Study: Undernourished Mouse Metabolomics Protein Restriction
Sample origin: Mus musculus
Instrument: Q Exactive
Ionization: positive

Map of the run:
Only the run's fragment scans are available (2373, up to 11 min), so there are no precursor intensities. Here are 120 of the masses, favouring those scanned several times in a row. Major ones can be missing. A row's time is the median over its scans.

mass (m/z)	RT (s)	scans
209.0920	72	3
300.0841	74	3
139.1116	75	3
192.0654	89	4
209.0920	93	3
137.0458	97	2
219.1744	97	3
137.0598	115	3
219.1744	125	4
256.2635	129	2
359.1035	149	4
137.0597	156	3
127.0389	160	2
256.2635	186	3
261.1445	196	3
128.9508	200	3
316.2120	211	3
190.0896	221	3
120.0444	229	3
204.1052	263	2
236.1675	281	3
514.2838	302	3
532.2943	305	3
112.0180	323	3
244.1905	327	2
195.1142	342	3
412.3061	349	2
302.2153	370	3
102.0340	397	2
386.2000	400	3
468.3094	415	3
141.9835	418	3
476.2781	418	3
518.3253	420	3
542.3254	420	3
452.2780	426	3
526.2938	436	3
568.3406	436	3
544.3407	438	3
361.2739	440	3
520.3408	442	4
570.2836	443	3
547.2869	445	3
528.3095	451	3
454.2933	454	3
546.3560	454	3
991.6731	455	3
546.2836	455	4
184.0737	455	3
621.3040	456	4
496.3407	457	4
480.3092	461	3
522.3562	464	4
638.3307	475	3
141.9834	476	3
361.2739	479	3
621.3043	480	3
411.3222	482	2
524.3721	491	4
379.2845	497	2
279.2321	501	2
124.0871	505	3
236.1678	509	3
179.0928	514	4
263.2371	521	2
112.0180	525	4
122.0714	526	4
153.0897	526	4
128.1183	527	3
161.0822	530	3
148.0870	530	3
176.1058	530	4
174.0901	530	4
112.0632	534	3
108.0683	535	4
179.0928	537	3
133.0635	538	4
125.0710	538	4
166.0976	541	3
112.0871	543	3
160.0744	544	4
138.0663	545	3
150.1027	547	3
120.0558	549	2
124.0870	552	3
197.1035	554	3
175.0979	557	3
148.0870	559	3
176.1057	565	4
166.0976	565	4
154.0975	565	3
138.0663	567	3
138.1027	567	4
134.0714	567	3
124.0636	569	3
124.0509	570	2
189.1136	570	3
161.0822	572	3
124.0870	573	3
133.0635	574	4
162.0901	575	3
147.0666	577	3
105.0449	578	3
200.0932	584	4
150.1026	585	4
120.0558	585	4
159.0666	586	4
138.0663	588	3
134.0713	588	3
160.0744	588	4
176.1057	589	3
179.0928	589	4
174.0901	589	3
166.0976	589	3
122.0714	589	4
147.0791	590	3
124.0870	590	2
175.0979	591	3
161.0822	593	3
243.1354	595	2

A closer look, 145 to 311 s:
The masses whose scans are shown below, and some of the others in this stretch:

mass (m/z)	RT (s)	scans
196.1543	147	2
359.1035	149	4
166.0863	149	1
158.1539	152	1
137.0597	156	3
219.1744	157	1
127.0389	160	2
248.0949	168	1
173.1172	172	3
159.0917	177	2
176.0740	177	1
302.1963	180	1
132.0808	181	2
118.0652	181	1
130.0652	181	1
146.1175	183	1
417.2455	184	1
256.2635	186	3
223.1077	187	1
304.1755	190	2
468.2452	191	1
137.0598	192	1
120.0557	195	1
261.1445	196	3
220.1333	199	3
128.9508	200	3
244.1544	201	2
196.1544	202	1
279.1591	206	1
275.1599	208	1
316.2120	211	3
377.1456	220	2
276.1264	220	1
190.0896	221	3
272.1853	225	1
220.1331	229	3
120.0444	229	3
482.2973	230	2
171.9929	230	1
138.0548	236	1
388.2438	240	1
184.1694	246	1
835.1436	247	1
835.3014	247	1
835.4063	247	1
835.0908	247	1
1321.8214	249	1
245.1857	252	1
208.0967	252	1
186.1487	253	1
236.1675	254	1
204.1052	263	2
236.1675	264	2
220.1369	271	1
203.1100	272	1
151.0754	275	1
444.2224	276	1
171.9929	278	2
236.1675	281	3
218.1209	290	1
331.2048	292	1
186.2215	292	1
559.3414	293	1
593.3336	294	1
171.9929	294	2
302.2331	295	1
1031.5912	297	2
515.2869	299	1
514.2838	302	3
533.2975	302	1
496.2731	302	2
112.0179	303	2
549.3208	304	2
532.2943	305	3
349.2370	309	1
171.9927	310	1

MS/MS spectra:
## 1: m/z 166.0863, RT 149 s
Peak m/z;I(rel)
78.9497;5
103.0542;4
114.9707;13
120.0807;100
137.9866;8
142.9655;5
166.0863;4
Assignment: Ion formula C9H12NO2+; adduct and structure open. (p = 1.00).
Annotated peaks:
- 166.0863: C9H12NO2+ (precursor)
- 120.0807: C8H10N+ (CH2O2 lost)
- 103.0542: C8H7+ (CH5NO2 lost)

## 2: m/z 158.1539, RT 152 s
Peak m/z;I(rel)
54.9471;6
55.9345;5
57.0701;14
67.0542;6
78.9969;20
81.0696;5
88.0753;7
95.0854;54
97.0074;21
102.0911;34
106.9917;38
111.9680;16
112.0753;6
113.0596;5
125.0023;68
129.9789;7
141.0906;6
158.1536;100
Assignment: C9H20NO+; most likely C9H19NO as [M+H]+. No structure assigned.

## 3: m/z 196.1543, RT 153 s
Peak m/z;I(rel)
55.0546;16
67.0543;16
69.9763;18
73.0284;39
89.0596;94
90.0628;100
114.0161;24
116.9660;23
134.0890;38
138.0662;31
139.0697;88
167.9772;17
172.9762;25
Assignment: Tentative composition C8H22NO4+. This spectrum alone may not be enough to confirm it.

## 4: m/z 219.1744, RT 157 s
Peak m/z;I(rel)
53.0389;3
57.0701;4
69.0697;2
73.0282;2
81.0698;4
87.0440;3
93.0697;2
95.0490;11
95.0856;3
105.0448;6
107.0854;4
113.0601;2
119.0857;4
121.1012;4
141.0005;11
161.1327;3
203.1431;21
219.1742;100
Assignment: Ion formula C15H23O+; adduct and structure open. (p = 1.00).
Annotated peaks:
- 219.1742: C15H23O+ (precursor)
- 203.1431: C14H19O+ (CH4 lost)
- 161.1327: C12H17+ (C3H6O lost)
- 121.1012: C9H13+ (C6H10O lost)
- 119.0857: C9H11+
- 107.0854: C8H11+
- 95.0856: C7H11+
- 95.0490: C6H7O+
- 93.0697: C7H9+
- 81.0698: C6H9+
- 69.0697: C5H9+
- 57.0701: C4H9+
- 53.0389: C4H5+
Chance of each structure:
- 3,5-Di-tert-butyl-4-hydroxybenzyl alcohol, CC(C)(C)c1cc(CO)cc(C(C)(C)C)c1O as [M+H-H2O]+, p=0.19
- Muurolladie-3-One, CC1=CC2C(CC1=O)C(C)=CCC2C(C)C as [M+H]+, p=0.04
- other, p=0.77

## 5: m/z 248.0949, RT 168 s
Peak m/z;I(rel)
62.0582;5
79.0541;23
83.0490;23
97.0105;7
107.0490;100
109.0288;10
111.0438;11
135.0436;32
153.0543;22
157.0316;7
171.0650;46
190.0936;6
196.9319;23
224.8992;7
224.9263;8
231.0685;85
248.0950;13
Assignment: Ion formula C10H18NO4S+; adduct and structure open. (p = 0.99).
Annotated peaks:
- 248.0950: C10H18NO4S+ (precursor)
- 231.0685: C10H15O4S+ (NH3 lost)
- 171.0650: C8H11O4+ (C2H7NS lost)
- 157.0316: C7H9O2S+ (C3H9NO2 lost)
- 153.0543: C8H9O3+
- 135.0436: C8H7O2+
- 111.0438: C6H7O2+
- 109.0288: C6H5O2+
- 107.0490: C7H7O+
- 97.0105: C5H5S+
- 83.0490: C5H7O+
- 79.0541: C6H7+

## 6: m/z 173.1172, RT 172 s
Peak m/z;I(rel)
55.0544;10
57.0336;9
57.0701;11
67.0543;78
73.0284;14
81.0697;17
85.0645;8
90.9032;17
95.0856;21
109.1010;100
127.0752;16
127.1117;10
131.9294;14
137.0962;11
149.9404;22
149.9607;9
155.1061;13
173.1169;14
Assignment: Ion formula C9H17O3+; adduct and structure open. (p = 1.00).
Annotated peaks:
- 173.1169: C9H17O3+ (precursor)
- 155.1061: C9H15O2+ (H2O lost)
- 137.0962: C9H13O+ (2 H2O lost)
- 127.1117: C8H15O+ (CH2O2 lost)
- 127.0752: C7H11O2+ (C2H6O lost)
- 109.1010: C8H13+ (CH2O2 + H2O lost)
- 95.0856: C7H11+ (C2H6O3 lost)
- 85.0645: C5H9O+ (C4H8O2 lost)
- 81.0697: C6H9+ (C3H8O3 lost)
- 73.0284: C3H5O2+
- 67.0543: C5H7+
- 57.0701: C4H9+
- 57.0336: C3H5O+
- 55.0544: C4H7+

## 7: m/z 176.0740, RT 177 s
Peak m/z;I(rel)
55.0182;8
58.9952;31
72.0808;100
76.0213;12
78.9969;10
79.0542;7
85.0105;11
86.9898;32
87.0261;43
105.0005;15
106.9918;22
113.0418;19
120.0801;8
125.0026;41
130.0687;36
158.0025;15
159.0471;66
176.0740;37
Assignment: C7H14NO2S+; most likely C7H13NO2S as [M+H]+. No structure assigned. (p = 0.99).
Annotated peaks:
- 176.0740: C7H14NO2S+ (precursor)
- 159.0471: C7H11O2S+ (NH3 lost)
- 130.0687: C6H12NS+ (CH2O2 lost)
- 113.0418: C6H9S+ (CH5NO2 lost)
- 105.0005: C3H5O2S+ (C4H9N lost)
- 87.0261: C4H7S+ (C3H7NO2 lost)
- 86.9898: C3H3OS+ (C4H11NO lost)
- 85.0105: C4H5S+ (C3H9NO2 lost)
- 79.0542: C6H7+
- 76.0213: C2H6NS+
- 72.0808: C4H10N+
- 58.9952: C2H3S+
- 55.0182: C3H3O+
Chance of each structure for C7H13NO2S [M+H]+:
- 2-propyl-1,3-thiazolidine-4-carboxylic acid, CCCC1NC(C(=O)O)CS1, p=0.42
- 2-propan-2-yl-1,3-thiazolidine-4-carboxylic acid, CC(C)C1NC(C(=O)O)CS1, p=0.15
- other, p=0.43

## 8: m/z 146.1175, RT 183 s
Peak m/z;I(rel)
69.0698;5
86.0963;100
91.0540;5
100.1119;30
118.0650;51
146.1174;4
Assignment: Ion formula C7H16NO2+; adduct and structure open. (p = 1.00). Class: Carboxylic acids and derivatives.
Annotated peaks:
- 146.1174: C7H16NO2+ (precursor)
- 100.1119: C6H14N+ (CH2O2 lost)
- 86.0963: C5H12N+ (C2H4O2 lost)
- 69.0698: C5H9+ (C2H7NO2 lost)

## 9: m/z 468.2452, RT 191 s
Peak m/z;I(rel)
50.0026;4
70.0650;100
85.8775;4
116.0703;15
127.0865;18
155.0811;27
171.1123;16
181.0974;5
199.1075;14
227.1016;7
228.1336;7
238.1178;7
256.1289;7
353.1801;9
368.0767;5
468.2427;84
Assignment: C21H34N5O7+; most likely C21H33N5O7 as [M+H]+. No structure assigned. (p = 0.96). Class: Polypeptides.
Annotated peaks:
- 468.2427: C21H34N5O7+ (precursor)
- 256.1289: C11H18N3O4+
- 238.1178: C11H16N3O3+
- 228.1336: C10H18N3O3+
- 227.1016: C10H15N2O4+
- 199.1075: C9H15N2O3+
- 181.0974: C9H13N2O2+
- 171.1123: C8H15N2O2+
- 155.0811: C7H11N2O2+
- 127.0865: C6H11N2O+
- 116.0703: C5H10NO2+
- 70.0650: C4H8N+
- 50.0026: C3N+
Chance of each structure for C21H33N5O7 [M+H]+:
- CC(O)C(NC(=O)C1CCCN1C(=O)CNC(=O)C1CCCN1)C(=O)N1CCCC1C(=O)O (in silico), p=0.19
- other, p=0.81

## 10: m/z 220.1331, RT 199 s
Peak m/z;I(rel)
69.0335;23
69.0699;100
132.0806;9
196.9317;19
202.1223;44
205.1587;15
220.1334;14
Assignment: Ion formula C13H18NO2+; adduct and structure open. (p = 0.90).
Annotated peaks:
- 220.1334: C13H18NO2+ (precursor)
- 202.1223: C13H16NO+ (H2O lost)
- 132.0806: C9H10N+ (C4H8O2 lost)
- 69.0699: C5H9+
- 69.0335: C4H5O+

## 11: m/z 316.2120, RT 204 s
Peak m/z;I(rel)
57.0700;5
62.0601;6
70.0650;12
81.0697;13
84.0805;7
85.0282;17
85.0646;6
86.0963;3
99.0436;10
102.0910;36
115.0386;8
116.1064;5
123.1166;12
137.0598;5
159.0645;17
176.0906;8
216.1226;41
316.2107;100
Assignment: Level 3: CAR 9:1;O | C16H29NO5 | [M+H]+. The places of the oxygens and of any double bond are not determined.
Annotated peaks:
- 316.2107: C16H30NO5+ (precursor)
- 216.1226: C10H18NO4+
- 159.0645: C7H11O4+
- 137.0598: C8H9O2+
- 123.1166: C9H15+
- 116.1064: C6H14NO+
- 115.0386: C5H7O3+
- 102.0910: C5H12NO+
- 99.0436: C5H7O2+
- 86.0963: C5H12N+
- 85.0646: C5H9O+
- 85.0282: C4H5O2+
- 84.0805: C5H10N+
- 81.0697: C6H9+
- 70.0650: C4H8N+
- 62.0601: C2H8NO+
- 57.0700: C4H9+

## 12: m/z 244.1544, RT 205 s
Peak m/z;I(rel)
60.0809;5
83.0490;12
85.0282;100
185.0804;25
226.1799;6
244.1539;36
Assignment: Lipid CAR 5:1 (C12H22NO4, [M]+), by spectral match. The chain is known only by its carbons and double bonds.
Annotated peaks:
- 244.1539: C12H22NO4+ (precursor)
- 185.0804: C9H13O4+ (C3H9N lost)
- 85.0282: C4H5O2+
- 83.0490: C5H7O+
- 60.0809: C3H10N+

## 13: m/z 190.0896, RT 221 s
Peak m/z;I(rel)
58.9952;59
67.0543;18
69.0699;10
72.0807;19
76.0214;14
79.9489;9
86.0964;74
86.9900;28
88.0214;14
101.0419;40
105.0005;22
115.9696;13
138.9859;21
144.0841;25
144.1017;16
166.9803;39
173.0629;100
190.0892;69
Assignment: C8H16NO2S+; most likely C8H15NO2S as [M+H]+. No structure assigned. (p = 0.97).
Annotated peaks:
- 190.0892: C8H16NO2S+ (precursor)
- 173.0629: C8H13O2S+ (NH3 lost)
- 144.1017: C7H14NO2+ (CH2S lost)
- 144.0841: C7H14NS+ (CH2O2 lost)
- 105.0005: C3H5O2S+ (C5H11N lost)
- 101.0419: C5H9S+ (C3H7NO2 lost)
- 88.0214: C3H6NS+
- 86.9900: C3H3OS+
- 86.0964: C5H12N+
- 76.0214: C2H6NS+
- 72.0807: C4H10N+
- 69.0699: C5H9+
- 67.0543: C5H7+
- 58.9952: C2H3S+
Chance of each structure for C8H15NO2S [M+H]+:
- 2-(2-methylpropyl)-1,3-thiazolidine-4-carboxylic acid, CC(C)CC1NC(C(=O)O)CS1, p=0.35
- 2-butyl-1,3-thiazolidine-4-carboxylic acid, CCCCC1NC(C(=O)O)CS1, p=0.17
- 2-butan-2-yl-1,3-thiazolidine-4-carboxylic acid, CCC(C)C1NC(C(=O)O)CS1, p=0.03
- other, p=0.45

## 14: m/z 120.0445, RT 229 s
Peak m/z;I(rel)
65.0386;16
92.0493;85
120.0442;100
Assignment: 2-Aminobenzoic acid, Nc1ccccc1C(=O)O; C7H7NO2, [M+H-H2O]+. No standard was run. (p = 0.94).
Annotated peaks:
- 120.0442: C7H6NO+ (precursor)
- 92.0493: C6H6N+ (CO lost)
- 65.0386: C5H5+ (C2HNO lost)
Chance of each structure for C7H7NO2 [M+H-H2O]+:
- 2-Aminobenzoic acid, Nc1ccccc1C(=O)O, p=0.94
- other, p=0.06

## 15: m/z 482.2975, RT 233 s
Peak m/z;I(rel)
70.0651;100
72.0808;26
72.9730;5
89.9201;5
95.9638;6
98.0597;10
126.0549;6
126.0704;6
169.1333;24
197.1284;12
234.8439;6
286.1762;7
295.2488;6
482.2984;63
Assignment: C23H40N5O6+; most likely C23H39N5O6 as [M+H]+. No structure assigned. (p = 0.95).
Annotated peaks:
- 482.2984: C23H40N5O6+ (precursor)
- 295.2488: C16H31N4O+
- 286.1762: C13H24N3O4+
- 197.1284: C10H17N2O2+
- 169.1333: C9H17N2O+
- 126.0549: C6H8NO2+
- 98.0597: C5H8NO+
- 72.0808: C4H10N+
- 70.0651: C4H8N+
Chance of each structure for C23H39N5O6 [M+H]+:
- CC(NC(=O)C(NC(=O)C1CCCN1C(=O)C1CCCN1C(=O)C(N)C(C)C)C(C)C)C(=O)O (in silico), p=0.23
- other, p=0.77

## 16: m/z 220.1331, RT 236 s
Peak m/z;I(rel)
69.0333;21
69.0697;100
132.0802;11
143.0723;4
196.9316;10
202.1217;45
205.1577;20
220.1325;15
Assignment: Ion formula C13H18NO2+; adduct and structure open. (p = 0.90).
Annotated peaks:
- 220.1325: C13H18NO2+ (precursor)
- 202.1217: C13H16NO+ (H2O lost)
- 132.0802: C9H10N+ (C4H8O2 lost)
- 69.0697: C5H9+
- 69.0333: C4H5O+

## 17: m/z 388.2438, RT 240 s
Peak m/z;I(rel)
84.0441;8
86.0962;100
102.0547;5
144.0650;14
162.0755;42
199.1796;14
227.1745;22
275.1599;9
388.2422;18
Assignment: C18H34N3O6+; most likely C18H33N3O6 as [M+H]+. No structure assigned. (p = 1.00).
Annotated peaks:
- 388.2422: C18H34N3O6+ (precursor)
- 275.1599: C12H23N2O5+
- 227.1745: C12H23N2O2+
- 199.1796: C11H23N2O+
- 162.0755: C6H12NO4+
- 144.0650: C6H10NO3+
- 102.0547: C4H8NO2+
- 86.0962: C5H12N+
- 84.0441: C4H6NO+

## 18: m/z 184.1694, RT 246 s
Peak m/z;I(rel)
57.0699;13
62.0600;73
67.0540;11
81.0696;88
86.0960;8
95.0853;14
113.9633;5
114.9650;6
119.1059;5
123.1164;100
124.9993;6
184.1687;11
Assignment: Ion formula C11H22NO+; adduct and structure open. (p = 0.99).
Annotated peaks:
- 184.1687: C11H22NO+ (precursor)
- 123.1164: C9H15+ (C2H7NO lost)
- 95.0853: C7H11+ (C4H11NO lost)
- 86.0960: C5H12N+ (C6H10O lost)
- 81.0696: C6H9+
- 67.0540: C5H7+
- 62.0600: C2H8NO+
- 57.0699: C4H9+

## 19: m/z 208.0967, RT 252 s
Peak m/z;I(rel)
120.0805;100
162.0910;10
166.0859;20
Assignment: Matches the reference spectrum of N-acetylphenylalanine. Formula C11H13NO3, ion [M+H]+, structure CC(=O)NC(Cc1ccccc1)C(=O)O. Stereochemistry is not determined.
Annotated peaks:
- 166.0859: C9H12NO2+ (C2H2O lost)
- 162.0910: C10H12NO+ (CH2O2 lost)
- 120.0805: C8H10N+ phenylalanine immonium

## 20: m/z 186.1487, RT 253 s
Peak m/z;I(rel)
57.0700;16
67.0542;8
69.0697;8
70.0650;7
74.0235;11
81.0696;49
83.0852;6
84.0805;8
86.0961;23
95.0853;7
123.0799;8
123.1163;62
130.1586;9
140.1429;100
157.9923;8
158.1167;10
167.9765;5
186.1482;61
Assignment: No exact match. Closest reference: 2-amino-3-hydroxynonanoic acid, CCCCCCC(O)C(N)C(=O)O ([M+H-H2O]+ 172.1332), shifted by +14.0157 (+CH2). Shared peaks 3, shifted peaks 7. Ion formula C10H20NO2+. Reads as one more CH2 (methylated form or homolog). The link is tentative.
Annotated peaks:
- 186.1482: C10H20NO2+ (precursor)
- 140.1429: C9H18N+ (CH2O2 lost)
- 123.1163: C9H15+ (CH5NO2 lost)
- 95.0853: C7H11+ (C3H9NO2 lost)
- 84.0805: C5H10N+
- 83.0852: C6H11+
- 81.0696: C6H9+
- 74.0235: C2H4NO2+
- 70.0650: C4H8N+
- 69.0697: C5H9+
- 67.0542: C5H7+
- 57.0700: C4H9+

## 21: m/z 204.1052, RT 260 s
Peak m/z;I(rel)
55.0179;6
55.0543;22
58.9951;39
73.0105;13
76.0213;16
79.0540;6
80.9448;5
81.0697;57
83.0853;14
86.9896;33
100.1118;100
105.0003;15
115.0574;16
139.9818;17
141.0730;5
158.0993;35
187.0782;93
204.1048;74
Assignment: C9H18NO2S+; most likely C9H17NO2S as [M+H]+. No structure assigned. (p = 1.00).
Annotated peaks:
- 204.1048: C9H18NO2S+ (precursor)
- 187.0782: C9H15O2S+ (NH3 lost)
- 158.0993: C8H16NS+ (CH2O2 lost)
- 141.0730: C8H13S+ (CH5NO2 lost)
- 115.0574: C6H11S+ (C3H7NO2 lost)
- 105.0003: C3H5O2S+ (C6H13N lost)
- 100.1118: C6H14N+
- 86.9896: C3H3OS+
- 83.0853: C6H11+
- 81.0697: C6H9+
- 79.0540: C6H7+
- 76.0213: C2H6NS+
- 73.0105: C3H5S+
- 58.9951: C2H3S+
- 55.0543: C4H7+
- 55.0179: C3H3O+
Chance of each structure for C9H17NO2S [M+H]+:
- 2-pentyl-1,3-thiazolidine-4-carboxylic acid, CCCCCC1NC(C(=O)O)CS1, p=0.27
- 2-pentan-2-yl-1,3-thiazolidine-4-carboxylic acid, CCCC(C)C1NC(C(=O)O)CS1, p=0.12
- CC(C)CCC1NC(C(=O)O)CS1 (in silico), p=0.04
- CCC(C)CC1NC(C(=O)O)CS1 (in silico), p=0.03
- other, p=0.54

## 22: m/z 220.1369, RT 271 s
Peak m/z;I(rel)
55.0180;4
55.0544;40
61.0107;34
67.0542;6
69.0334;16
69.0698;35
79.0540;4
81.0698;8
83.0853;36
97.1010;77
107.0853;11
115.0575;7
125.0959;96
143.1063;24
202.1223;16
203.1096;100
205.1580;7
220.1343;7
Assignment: Ion formula C10H22NO2S+; adduct and structure open. (p = 0.96).
Annotated peaks:
- 220.1343: C10H22NO2S+ (precursor)
- 203.1096: C10H19O2S+ (NH3 lost)
- 143.1063: C8H15O2+ (C2H7NS lost)
- 125.0959: C8H13O+
- 115.0575: C6H11S+
- 107.0853: C8H11+
- 97.1010: C7H13+
- 83.0853: C6H11+
- 81.0698: C6H9+
- 79.0540: C6H7+
- 69.0698: C5H9+
- 69.0334: C4H5O+
- 67.0542: C5H7+
- 61.0107: C2H5S+
- 55.0544: C4H7+
- 55.0180: C3H3O+

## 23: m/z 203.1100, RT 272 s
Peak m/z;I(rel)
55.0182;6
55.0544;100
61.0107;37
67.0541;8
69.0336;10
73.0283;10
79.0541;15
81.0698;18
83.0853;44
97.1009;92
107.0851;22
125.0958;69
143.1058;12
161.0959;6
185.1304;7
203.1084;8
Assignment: Ion formula C10H19O2S+; adduct and structure open. (p = 0.98).
Annotated peaks:
- 203.1084: C10H19O2S+ (precursor)
- 143.1058: C8H15O2+ (C2H4S lost)
- 125.0958: C8H13O+ (C2H6OS lost)
- 107.0851: C8H11+
- 97.1009: C7H13+
- 83.0853: C6H11+
- 81.0698: C6H9+
- 79.0541: C6H7+
- 73.0283: C3H5O2+
- 69.0336: C4H5O+
- 67.0541: C5H7+
- 61.0107: C2H5S+
- 55.0544: C4H7+
- 55.0182: C3H3O+

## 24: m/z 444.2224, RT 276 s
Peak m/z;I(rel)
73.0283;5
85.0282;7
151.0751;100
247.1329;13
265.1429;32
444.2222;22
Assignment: C21H34NO9+; most likely C21H30O9 as [M+NH4]+. No structure assigned. (p = 0.98).
Annotated peaks:
- 444.2222: C21H34NO9+ (precursor)
- 265.1429: C15H21O4+
- 247.1329: C15H19O3+
- 151.0751: C9H11O2+
- 85.0282: C4H5O2+
- 73.0283: C3H5O2+
Chance of each structure for C21H30O9 [M+NH4]+:
- gamma-CEHC Glc, Cc1c(OC2OC(CO)C(O)C(O)C2O)cc2c(c1C)OC(C)(CCC(=O)O)CC2, p=0.37
- other, p=0.63

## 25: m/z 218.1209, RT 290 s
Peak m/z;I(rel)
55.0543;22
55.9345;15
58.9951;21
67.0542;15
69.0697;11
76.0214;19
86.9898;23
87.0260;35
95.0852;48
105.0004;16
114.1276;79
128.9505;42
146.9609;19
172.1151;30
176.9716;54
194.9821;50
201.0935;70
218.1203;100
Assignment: C10H20NO2S+; most likely C10H19NO2S as [M+H]+. No structure assigned. (p = 0.99).
Annotated peaks:
- 218.1203: C10H20NO2S+ (precursor)
- 201.0935: C10H17O2S+ (NH3 lost)
- 172.1151: C9H18NS+ (CH2O2 lost)
- 114.1276: C7H16N+
- 105.0004: C3H5O2S+
- 95.0852: C7H11+
- 87.0260: C4H7S+
- 86.9898: C3H3OS+
- 76.0214: C2H6NS+
- 69.0697: C5H9+
- 67.0542: C5H7+
- 58.9951: C2H3S+
- 55.0543: C4H7+
Chance of each structure for C10H19NO2S [M+H]+:
- 2-hexyl-1,3-thiazolidine-4-carboxylic acid, CCCCCCC1NC(C(=O)O)CS1, p=0.45
- other, p=0.55

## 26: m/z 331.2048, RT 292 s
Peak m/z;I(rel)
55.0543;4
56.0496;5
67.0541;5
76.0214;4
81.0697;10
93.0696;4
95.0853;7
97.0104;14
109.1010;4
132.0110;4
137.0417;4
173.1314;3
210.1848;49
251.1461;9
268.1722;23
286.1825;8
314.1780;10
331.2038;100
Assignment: C16H31N2O3S+; most likely C16H30N2O3S as [M+H]+. No structure assigned. (p = 0.82).
Annotated peaks:
- 331.2038: C16H31N2O3S+ (precursor)
- 314.1780: C16H28NO3S+ (NH3 lost)
- 286.1825: C15H28NO2S+ (CH3NO lost)
- 268.1722: C15H26NOS+ (CH5NO2 lost)
- 251.1461: C15H23OS+
- 210.1848: C13H24NO+
- 137.0417: C8H9S+
- 132.0110: C4H6NO2S+
- 109.1010: C8H13+
- 97.0104: C5H5S+
- 95.0853: C7H11+
- 93.0696: C7H9+
- 81.0697: C6H9+
- 76.0214: C2H6NS+
- 67.0541: C5H7+
- 56.0496: C3H6N+
- 55.0543: C4H7+

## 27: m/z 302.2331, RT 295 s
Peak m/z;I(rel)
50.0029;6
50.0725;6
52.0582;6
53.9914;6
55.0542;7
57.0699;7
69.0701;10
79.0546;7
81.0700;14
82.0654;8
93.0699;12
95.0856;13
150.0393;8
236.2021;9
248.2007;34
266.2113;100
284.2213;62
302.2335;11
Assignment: Ion formula C16H32NO4+; adduct and structure open. (p = 1.00).
Annotated peaks:
- 302.2335: C16H32NO4+ (precursor)
- 284.2213: C16H30NO3+ (H2O lost)
- 266.2113: C16H28NO2+ (2 H2O lost)
- 248.2007: C16H26NO+ (3 H2O lost)
- 95.0856: C7H11+
- 93.0699: C7H9+
- 82.0654: C5H8N+
- 81.0700: C6H9+
- 79.0546: C6H7+
- 69.0701: C5H9+
- 57.0699: C4H9+
- 55.0542: C4H7+
- 50.0029: C3N+
Chance of each structure for C16H31NO4 [M+H]+:
- O=C(O)CCCCCCCCCC1CCC(O)C(CO)N1 (in silico), p=0.11
- other, p=0.89

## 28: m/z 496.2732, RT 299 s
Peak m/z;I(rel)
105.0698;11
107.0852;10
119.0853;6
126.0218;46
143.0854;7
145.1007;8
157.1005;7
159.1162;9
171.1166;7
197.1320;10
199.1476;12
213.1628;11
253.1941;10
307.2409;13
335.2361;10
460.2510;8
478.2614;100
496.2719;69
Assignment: Ion formula C26H42NO6S+; adduct and structure open. (p = 1.00).
Annotated peaks:
- 496.2719: C26H42NO6S+ (precursor)
- 478.2614: C26H40NO5S+ (H2O lost)
- 460.2510: C26H38NO4S+ (2 H2O lost)
- 335.2361: C24H31O+
- 307.2409: C23H31+
- 253.1941: C19H25+
- 213.1628: C16H21+
- 199.1476: C15H19+
- 197.1320: C15H17+
- 171.1166: C13H15+
- 159.1162: C12H15+
- 157.1005: C12H13+
- 145.1007: C11H13+
- 143.0854: C11H11+
- 126.0218: C2H8NO3S+
- 119.0853: C9H11+
- 107.0852: C8H11+
- 105.0698: C8H9+

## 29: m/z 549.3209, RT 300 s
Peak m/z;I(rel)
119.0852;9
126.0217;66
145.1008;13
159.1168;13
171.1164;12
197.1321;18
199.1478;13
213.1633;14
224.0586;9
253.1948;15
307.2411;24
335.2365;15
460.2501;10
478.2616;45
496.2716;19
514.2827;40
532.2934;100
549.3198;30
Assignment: [M+NH4]+ of C26H45NO8S; a weak lead is CC(CC(O)C(=O)NCCS(=O)(=O)O)C1CCC2C3C(O)CC4CC(O)CCC4(C)C3CC(O)C12C or something close to it. (p = 0.51).
Annotated peaks:
- 549.3198: C26H49N2O8S+ (precursor)
- 532.2934: C26H46NO8S+ (NH3 lost)
- 514.2827: C26H44NO7S+ (H2O + NH3 lost)
- 496.2716: C26H42NO6S+ (2 H2O + NH3 lost)
- 478.2616: C26H40NO5S+
- 460.2501: C26H38NO4S+
- 253.1948: C19H25+
- 224.0586: C7H14NO5S+
- 213.1633: C16H21+
- 199.1478: C15H19+
- 197.1321: C15H17+
- 171.1164: C13H15+
- 159.1168: C12H15+
- 145.1008: C11H13+
- 126.0217: C2H8NO3S+
- 119.0852: C9H11+
Chance of each structure for C26H45NO8S [M+NH4]+:
- CC(CC(O)C(=O)NCCS(=O)(=O)O)C1CCC2C3C(O)CC4CC(O)CCC4(C)C3CC(O)C12C, p=0.25
- CC(CC(O)C(=O)NCCS(=O)(=O)O)C1CC(O)C2C3C(O)CC4CC(O)CCC4(C)C3CCC12C, p=0.07
- other, p=0.68

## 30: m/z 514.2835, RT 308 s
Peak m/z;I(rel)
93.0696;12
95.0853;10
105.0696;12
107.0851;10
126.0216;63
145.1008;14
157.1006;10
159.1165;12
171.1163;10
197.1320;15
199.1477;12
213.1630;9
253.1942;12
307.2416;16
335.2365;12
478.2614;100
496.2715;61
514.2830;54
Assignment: Comes out with scan 29, and together they fit one molecule, C26H45NO8S, as [M+NH4]+ there and [M+H-H2O]+ here. So this ion is probably C26H44NO7S+.
Annotated peaks:
- 514.2830: C26H44NO7S+ (precursor)
- 496.2715: C26H42NO6S+ (H2O lost)
- 478.2614: C26H40NO5S+ (2 H2O lost)
- 335.2365: C24H31O+
- 213.1630: C16H21+
- 199.1477: C15H19+
- 171.1163: C13H15+
- 159.1165: C12H15+
- 157.1006: C12H13+
- 145.1008: C11H13+
- 126.0216: C2H8NO3S+
- 107.0851: C8H11+
- 105.0696: C8H9+
- 95.0853: C7H11+
- 93.0696: C7H9+

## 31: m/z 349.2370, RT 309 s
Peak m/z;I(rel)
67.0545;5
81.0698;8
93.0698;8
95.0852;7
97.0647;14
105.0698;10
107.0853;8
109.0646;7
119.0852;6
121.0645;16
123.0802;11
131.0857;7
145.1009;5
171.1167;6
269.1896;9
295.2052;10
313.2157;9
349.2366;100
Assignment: C21H33O4+; most likely C21H32O4 as [M+H]+. No structure assigned. (p = 0.94).
Annotated peaks:
- 349.2366: C21H33O4+ (precursor)
- 313.2157: C21H29O2+ (2 H2O lost)
- 295.2052: C21H27O+ (3 H2O lost)
- 269.1896: C19H25O+
- 171.1167: C13H15+
- 145.1009: C11H13+
- 131.0857: C10H11+
- 123.0802: C8H11O+
- 121.0645: C8H9O+
- 119.0852: C9H11+
- 109.0646: C7H9O+
- 107.0853: C8H11+
- 105.0698: C8H9+
- 97.0647: C6H9O+
- 95.0852: C7H11+
- 93.0698: C7H9+
- 81.0698: C6H9+
- 67.0545: C5H7+
Chance of each structure for C21H32O4 [M+H]+:
- 20beta-dihydrocorticosterone, CC12CCC(=O)C=C1CCC1C2C(O)CC2(C)C(C(O)CO)CCC12, p=0.52
- CC12CCC3C(CCC4=CC(=O)CC(O)C43C)C1CCC2C(O)CO, p=0.05
- other, p=0.43

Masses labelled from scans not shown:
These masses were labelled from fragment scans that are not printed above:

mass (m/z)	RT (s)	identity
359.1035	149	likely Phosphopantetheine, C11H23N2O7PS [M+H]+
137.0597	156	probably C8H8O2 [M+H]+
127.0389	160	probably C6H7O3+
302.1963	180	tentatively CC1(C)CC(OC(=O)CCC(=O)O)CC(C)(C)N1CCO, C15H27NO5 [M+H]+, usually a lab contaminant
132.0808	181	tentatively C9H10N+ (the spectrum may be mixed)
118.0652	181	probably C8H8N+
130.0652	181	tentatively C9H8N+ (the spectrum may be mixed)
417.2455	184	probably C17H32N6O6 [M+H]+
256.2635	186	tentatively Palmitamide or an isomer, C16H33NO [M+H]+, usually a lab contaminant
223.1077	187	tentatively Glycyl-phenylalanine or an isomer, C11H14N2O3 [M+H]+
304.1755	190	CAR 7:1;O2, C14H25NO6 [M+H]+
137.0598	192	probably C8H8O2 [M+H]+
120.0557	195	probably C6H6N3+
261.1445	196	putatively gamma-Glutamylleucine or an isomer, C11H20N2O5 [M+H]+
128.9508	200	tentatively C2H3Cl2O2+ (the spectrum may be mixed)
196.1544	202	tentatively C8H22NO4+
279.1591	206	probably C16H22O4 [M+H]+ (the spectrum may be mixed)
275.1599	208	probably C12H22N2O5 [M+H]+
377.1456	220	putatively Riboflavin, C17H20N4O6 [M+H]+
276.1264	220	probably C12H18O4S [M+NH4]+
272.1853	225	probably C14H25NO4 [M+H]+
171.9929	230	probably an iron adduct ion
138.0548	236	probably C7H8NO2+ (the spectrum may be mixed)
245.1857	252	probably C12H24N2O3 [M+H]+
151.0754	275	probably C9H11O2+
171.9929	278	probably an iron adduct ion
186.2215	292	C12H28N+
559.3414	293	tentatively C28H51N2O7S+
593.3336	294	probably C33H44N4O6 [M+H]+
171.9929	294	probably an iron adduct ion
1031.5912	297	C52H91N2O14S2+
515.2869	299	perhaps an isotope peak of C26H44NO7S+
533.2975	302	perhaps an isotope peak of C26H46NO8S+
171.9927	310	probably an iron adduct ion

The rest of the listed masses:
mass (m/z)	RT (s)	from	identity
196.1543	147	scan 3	tentatively C8H22NO4+
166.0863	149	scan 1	C9H12NO2+
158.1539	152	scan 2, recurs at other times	probably C9H19NO [M+H]+ (perhaps background, or a peak's tail)
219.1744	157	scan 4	C15H23O+
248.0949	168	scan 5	C10H18NO4S+
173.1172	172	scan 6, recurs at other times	C9H17O3+ (perhaps background, or a peak's tail)
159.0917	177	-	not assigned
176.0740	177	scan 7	probably C7H13NO2S [M+H]+
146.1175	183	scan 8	C7H16NO2+
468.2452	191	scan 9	probably C21H33N5O7 [M+H]+
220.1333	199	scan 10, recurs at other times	C13H18NO2+ (perhaps background, or a peak's tail)
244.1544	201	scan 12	putatively CAR 5:1, C12H22NO4 [M]+
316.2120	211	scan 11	CAR 9:1;O, C16H29NO5 [M+H]+
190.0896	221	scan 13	probably C8H15NO2S [M+H]+
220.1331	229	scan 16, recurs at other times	C13H18NO2+ (perhaps background, or a peak's tail)
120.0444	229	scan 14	2-Aminobenzoic acid, C7H7NO2 [M+H-H2O]+
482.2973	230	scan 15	probably C23H39N5O6 [M+H]+
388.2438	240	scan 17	probably C18H33N3O6 [M+H]+
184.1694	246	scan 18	C11H22NO+
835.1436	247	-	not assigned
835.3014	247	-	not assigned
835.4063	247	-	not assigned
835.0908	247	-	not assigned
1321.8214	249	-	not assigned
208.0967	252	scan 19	putatively N-acetylphenylalanine, C11H13NO3 [M+H]+
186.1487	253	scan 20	C10H20NO2+
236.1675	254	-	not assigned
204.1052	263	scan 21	probably C9H17NO2S [M+H]+
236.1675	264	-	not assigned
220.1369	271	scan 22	C10H22NO2S+
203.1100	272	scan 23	C10H19O2S+
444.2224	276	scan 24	probably C21H30O9 [M+NH4]+
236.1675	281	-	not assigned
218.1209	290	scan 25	probably C10H19NO2S [M+H]+
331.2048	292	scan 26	probably C16H30N2O3S [M+H]+
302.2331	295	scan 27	C16H32NO4+
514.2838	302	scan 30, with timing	probably [M+H-H2O]+ of the molecule that gives 549.3208 (C26H45NO8S)
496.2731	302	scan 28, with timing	probably [M+H-2H2O]+ of the molecule that gives 549.3208 (C26H45NO8S)
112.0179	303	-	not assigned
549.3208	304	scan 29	tentatively CC(CC(O)C(=O)NCCS(=O)(=O)O)C1CCC2C3C(O)CC4CC(O)CCC4(C)C3CC(O)C12C or an isomer, C26H45NO8S [M+NH4]+
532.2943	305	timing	probably [M+H]+ of the molecule that gives 549.3208 (C26H45NO8S)
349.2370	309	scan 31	probably C21H32O4 [M+H]+

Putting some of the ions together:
- At 304 s, 4 masses probably come from one molecule, tentatively CC(CC(O)C(=O)NCCS(=O)(=O)O)C1CCC2C3C(O)CC4CC(O)CCC4(C)C3CC(O)C12C or an isomer (C26H45NO8S): 549.3208 [M+NH4]+, 532.2943 [M+H]+, 514.2838 [M+H-H2O]+ and 496.2731 [M+H-2H2O]+.